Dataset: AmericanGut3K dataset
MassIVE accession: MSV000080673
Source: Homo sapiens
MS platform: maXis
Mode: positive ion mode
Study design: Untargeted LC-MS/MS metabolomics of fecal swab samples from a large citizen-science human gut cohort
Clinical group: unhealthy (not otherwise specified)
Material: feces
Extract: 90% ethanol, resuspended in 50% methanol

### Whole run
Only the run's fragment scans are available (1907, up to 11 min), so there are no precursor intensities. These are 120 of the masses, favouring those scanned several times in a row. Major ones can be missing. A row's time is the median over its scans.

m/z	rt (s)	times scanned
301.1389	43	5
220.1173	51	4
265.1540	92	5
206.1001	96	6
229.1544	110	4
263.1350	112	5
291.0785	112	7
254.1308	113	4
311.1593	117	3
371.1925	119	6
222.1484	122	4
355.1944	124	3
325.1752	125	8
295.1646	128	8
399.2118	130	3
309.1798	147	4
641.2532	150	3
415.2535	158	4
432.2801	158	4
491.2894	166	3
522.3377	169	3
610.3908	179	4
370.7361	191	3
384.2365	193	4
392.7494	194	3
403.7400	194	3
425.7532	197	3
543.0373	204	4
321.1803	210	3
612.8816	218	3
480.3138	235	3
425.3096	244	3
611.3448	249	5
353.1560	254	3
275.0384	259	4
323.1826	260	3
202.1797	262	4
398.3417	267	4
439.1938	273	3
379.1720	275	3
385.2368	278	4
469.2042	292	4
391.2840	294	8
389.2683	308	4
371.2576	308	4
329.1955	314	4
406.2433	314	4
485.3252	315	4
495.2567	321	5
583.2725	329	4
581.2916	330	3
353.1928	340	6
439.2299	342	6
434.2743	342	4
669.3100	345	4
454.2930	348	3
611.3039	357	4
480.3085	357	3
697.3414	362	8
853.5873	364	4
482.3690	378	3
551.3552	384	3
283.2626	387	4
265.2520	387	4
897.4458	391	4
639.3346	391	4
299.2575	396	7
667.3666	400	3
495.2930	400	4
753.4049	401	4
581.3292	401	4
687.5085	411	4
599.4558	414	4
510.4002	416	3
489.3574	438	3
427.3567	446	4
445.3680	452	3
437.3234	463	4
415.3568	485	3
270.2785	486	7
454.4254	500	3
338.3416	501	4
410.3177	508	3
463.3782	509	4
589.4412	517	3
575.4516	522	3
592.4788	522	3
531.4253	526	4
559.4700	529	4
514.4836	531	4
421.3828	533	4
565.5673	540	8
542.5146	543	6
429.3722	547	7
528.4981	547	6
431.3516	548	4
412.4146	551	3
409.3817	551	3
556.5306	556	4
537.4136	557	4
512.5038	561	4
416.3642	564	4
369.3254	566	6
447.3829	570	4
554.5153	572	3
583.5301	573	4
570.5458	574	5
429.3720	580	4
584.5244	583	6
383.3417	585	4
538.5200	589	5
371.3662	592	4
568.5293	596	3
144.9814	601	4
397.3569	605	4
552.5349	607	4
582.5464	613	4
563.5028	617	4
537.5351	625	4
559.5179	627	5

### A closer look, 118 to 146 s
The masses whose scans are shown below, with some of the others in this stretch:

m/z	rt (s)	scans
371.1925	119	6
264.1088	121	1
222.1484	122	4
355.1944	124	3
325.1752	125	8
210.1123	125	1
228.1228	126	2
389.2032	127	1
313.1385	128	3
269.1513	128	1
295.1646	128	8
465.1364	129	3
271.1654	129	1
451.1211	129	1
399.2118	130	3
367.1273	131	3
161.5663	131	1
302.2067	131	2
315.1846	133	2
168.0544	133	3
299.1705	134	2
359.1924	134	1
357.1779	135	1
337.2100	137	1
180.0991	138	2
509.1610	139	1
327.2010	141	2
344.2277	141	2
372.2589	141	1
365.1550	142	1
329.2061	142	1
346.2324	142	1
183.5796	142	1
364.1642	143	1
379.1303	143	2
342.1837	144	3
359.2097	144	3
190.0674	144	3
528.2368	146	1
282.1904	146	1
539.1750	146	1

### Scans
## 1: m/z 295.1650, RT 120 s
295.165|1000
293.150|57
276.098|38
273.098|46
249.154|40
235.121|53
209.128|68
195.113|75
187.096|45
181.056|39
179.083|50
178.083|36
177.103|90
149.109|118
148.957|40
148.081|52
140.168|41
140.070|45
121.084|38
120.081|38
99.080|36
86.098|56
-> Ion formula probably C15H23N2O4+.

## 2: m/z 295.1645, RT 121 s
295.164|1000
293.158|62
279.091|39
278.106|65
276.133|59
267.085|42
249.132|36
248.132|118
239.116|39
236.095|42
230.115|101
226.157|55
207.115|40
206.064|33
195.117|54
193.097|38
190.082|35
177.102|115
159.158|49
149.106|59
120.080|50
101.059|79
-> The ion is C15H23N2O4+. This scan alone may not settle the call.

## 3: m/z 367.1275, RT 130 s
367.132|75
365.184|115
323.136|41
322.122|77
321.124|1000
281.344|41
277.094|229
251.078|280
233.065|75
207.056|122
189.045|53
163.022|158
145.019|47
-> Ion C20H19N2O5+, likely [M+H]+ of C20H18N2O5; structure open. This scan alone may not settle the call. Confidence 0.76.
Peak formulas, by exact mass: 251.078: C12H13NO5+•; 277.094: C14H15NO5+•; 321.124: C19H17N2O3+; 323.136: C19H19N2O3+; 367.132: C20H19N2O5+ (precursor)

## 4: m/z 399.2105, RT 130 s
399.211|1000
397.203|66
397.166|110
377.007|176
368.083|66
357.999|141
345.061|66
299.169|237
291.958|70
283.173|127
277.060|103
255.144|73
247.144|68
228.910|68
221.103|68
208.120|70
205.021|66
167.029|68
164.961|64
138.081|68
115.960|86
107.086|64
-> Fragments with one fitting formula: 107.086 C8H11+.

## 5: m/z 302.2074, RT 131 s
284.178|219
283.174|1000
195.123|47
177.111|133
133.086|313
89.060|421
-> Likely magnesium adduct ion: MgC16H31O2Na+. Confidence 0.53.

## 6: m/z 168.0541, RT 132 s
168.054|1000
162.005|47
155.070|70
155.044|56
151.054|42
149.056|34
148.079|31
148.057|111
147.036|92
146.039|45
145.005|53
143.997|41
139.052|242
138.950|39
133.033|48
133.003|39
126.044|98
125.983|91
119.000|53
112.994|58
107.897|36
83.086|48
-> Precursor loses C2H2O to 126.044.

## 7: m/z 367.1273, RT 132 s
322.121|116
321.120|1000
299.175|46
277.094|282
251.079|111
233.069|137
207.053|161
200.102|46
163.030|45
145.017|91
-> Ion formula probably C20H19N2O5+. This scan alone may not settle the call.

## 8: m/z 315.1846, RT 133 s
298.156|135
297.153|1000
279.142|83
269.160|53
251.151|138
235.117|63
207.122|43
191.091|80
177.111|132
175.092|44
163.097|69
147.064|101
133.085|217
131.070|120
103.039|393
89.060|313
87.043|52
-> Likely magnesium adduct ion: MgC15H31O3S+. Confidence 0.50.

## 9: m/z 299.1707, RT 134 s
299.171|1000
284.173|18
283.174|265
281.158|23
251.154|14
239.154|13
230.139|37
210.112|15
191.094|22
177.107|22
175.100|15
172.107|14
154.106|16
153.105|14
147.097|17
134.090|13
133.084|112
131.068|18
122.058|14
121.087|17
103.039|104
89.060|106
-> Ion formula probably C13H23N4O4+. This ion alone may not settle the call. Confidence 0.63.
Peak formulas, by exact mass: 89.060: C4H9O2+; 103.039: C4H7O3+; 172.107: C7H14N3O2+; 210.112: C11H16NO3+; 230.139: C11H20NO4+; 299.171: C13H23N4O4+ (precursor)

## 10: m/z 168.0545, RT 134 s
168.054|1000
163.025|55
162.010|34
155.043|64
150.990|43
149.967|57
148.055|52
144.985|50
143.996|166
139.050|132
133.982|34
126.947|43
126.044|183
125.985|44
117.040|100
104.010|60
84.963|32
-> Precursor loses C2H2O to 126.044. Fragments with one fitting formula: 139.050 C6H7N2O2+.

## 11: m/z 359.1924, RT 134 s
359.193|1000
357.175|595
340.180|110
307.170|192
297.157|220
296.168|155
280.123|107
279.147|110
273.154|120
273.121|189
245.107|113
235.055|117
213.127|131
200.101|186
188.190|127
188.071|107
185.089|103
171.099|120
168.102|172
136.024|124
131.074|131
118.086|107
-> Fragments with one fitting formula: 168.102 C9H14NO2+, 118.086 C5H12NO2+.

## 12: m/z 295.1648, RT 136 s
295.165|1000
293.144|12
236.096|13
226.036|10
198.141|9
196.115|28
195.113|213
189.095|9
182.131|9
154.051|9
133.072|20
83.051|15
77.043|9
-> Ion C15H23N2O4+, likely [M+H]+ of C15H22N2O4; structure open. This scan alone may not settle the call. Confidence 0.77.
Peak formulas, by exact mass: 195.113: C10H15N2O2+; 295.165: C15H23N2O4+ (precursor)

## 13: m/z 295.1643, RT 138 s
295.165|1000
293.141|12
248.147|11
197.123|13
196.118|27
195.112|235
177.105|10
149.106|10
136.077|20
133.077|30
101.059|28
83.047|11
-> Ion C15H23N2O4+, likely [M+H]+ of C15H22N2O4; structure open. This scan alone may not settle the call. Confidence 0.78.
Peak formulas, by exact mass: 101.059: C5H9O2+; 149.106: C9H13N2+; 195.112: C10H15N2O2+; 295.165: C15H23N2O4+ (precursor)

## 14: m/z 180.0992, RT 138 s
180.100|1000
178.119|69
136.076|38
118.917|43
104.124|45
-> Ion formula probably C8H15NNaO2+. This scan alone may not settle the call.

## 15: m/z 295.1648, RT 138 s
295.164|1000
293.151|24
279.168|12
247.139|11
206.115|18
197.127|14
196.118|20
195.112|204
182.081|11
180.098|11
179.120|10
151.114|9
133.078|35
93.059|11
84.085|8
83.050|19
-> Ion C15H23N2O4+, likely [M+H]+ of C15H22N2O4; structure open. Confidence 0.75.
Peak formulas, by exact mass: 83.050: C5H7O+; 182.081: C9H12NO3+; 195.112: C10H15N2O2+; 197.127: C10H17N2O2+; 295.164: C15H23N2O4+ (precursor)

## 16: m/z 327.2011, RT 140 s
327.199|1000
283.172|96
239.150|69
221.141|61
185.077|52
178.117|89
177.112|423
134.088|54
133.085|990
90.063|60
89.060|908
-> C14H30O8, seen as [M+H]+; assigned to heptaethylene glycol, OCCOCCOCCOCCOCCOCCOCCO. Confidence 0.92. Class: Organooxygen compounds. This scan alone may not settle the call.
Possible structures for C14H30O8 [M+H]+ (probability): heptaethylene glycol, OCCOCCOCCOCCOCCOCCOCCO: 0.92; none of these: 0.08
Peak formulas, by exact mass: 89.060: C4H9O2+; 133.085: C6H13O3+; 177.112: C8H17O4+; 327.199: C14H31O8+ (precursor)

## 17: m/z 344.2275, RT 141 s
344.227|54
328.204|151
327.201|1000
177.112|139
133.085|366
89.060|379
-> Elutes with scan 16, and together they fit one molecule, C14H30O8, as [M+H]+ there and [M+NH4]+ here. C14H30O8, seen as [M+NH4]+; assigned to heptaethylene glycol, OCCOCCOCCOCCOCCOCCOCCO. Confidence 0.97. Class: Organooxygen compounds.
Possible structures for C14H30O8 [M+NH4]+ (probability): heptaethylene glycol, OCCOCCOCCOCCOCCOCCOCCO: 0.97; none of these: 0.03
Peak formulas, by exact mass: 89.060: C4H9O2+; 133.085: C6H13O3+; 177.112: C8H17O4+; 327.201: C14H31O8+; 344.227: C14H34NO8+ (precursor)

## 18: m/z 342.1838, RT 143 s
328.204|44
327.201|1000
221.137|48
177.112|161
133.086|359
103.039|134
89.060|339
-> Likely magnesium adduct ion: MgC18H28N3S+. Confidence 0.64.

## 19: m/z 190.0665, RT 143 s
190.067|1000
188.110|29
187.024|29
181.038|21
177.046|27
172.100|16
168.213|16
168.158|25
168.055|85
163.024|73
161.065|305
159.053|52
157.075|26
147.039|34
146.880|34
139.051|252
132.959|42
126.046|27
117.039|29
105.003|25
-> Not annotated.

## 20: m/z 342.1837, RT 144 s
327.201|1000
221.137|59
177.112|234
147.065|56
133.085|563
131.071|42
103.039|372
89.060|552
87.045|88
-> Likely magnesium adduct ion: MgC18H28N3S+. Confidence 0.64.

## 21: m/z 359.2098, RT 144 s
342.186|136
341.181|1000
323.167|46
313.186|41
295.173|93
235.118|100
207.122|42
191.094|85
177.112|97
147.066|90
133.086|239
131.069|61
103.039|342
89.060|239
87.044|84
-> Likely magnesium adduct ion: MgC17H35O4S+. Confidence 0.81.

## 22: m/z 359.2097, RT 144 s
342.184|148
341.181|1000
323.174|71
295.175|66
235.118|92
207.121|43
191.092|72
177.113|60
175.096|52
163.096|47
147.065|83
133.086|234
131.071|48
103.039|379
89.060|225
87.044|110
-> Likely magnesium adduct ion: MgC17H35O4S+. Confidence 0.81.

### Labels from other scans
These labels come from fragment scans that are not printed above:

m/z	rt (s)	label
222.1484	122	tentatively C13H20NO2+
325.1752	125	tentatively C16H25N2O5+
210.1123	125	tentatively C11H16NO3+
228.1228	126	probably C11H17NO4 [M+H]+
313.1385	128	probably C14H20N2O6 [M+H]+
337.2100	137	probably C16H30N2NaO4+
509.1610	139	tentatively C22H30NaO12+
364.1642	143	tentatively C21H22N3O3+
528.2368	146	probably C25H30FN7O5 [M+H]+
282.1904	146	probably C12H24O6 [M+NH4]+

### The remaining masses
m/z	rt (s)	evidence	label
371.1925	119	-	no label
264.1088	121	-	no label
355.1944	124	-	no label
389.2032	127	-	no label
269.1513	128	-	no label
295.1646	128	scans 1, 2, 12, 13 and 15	probably C15H22N2O4 [M+H]+
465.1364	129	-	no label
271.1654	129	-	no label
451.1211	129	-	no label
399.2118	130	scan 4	no label
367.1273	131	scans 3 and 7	probably C20H18N2O5 [M+H]+
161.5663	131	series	probably a PEG-type polymer or detergent, one of a series with steps of C2H4O
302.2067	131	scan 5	probably a magnesium adduct ion
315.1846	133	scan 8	probably a magnesium adduct ion, in a PEG-type series, so probably a contaminant
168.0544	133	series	probably a PEG-type polymer or detergent, one of a series with steps of C2H4O
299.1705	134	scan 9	tentatively C13H23N4O4+
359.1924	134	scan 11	no label
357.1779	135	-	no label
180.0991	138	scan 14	tentatively C8H15NNaO2+
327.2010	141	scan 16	likely heptaethylene glycol, C14H30O8 [M+H]+, usually a lab contaminant
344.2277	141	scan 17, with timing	probably [M+NH4]+ of the molecule that gives 327.2010 (likely heptaethylene glycol), usually a lab contaminant
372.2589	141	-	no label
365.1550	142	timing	probably [M+K]+ of the molecule that gives 327.2010 (likely heptaethylene glycol), usually a lab contaminant
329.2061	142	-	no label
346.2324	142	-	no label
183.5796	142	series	probably a PEG-type polymer or detergent, one of a series with steps of C2H4O
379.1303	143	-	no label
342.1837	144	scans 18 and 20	probably a magnesium adduct ion, in a PEG-type series, so probably a contaminant
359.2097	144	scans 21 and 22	probably a magnesium adduct ion, in a PEG-type series, so probably a contaminant
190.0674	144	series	probably a PEG-type polymer or detergent, one of a series with steps of C2H4O
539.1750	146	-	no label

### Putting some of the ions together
- At 141 s, 3 masses probably come from one molecule, likely heptaethylene glycol (C14H30O8), usually a lab contaminant: 327.2010 [M+H]+, 344.2277 [M+NH4]+ and 365.1550 [M+K]+.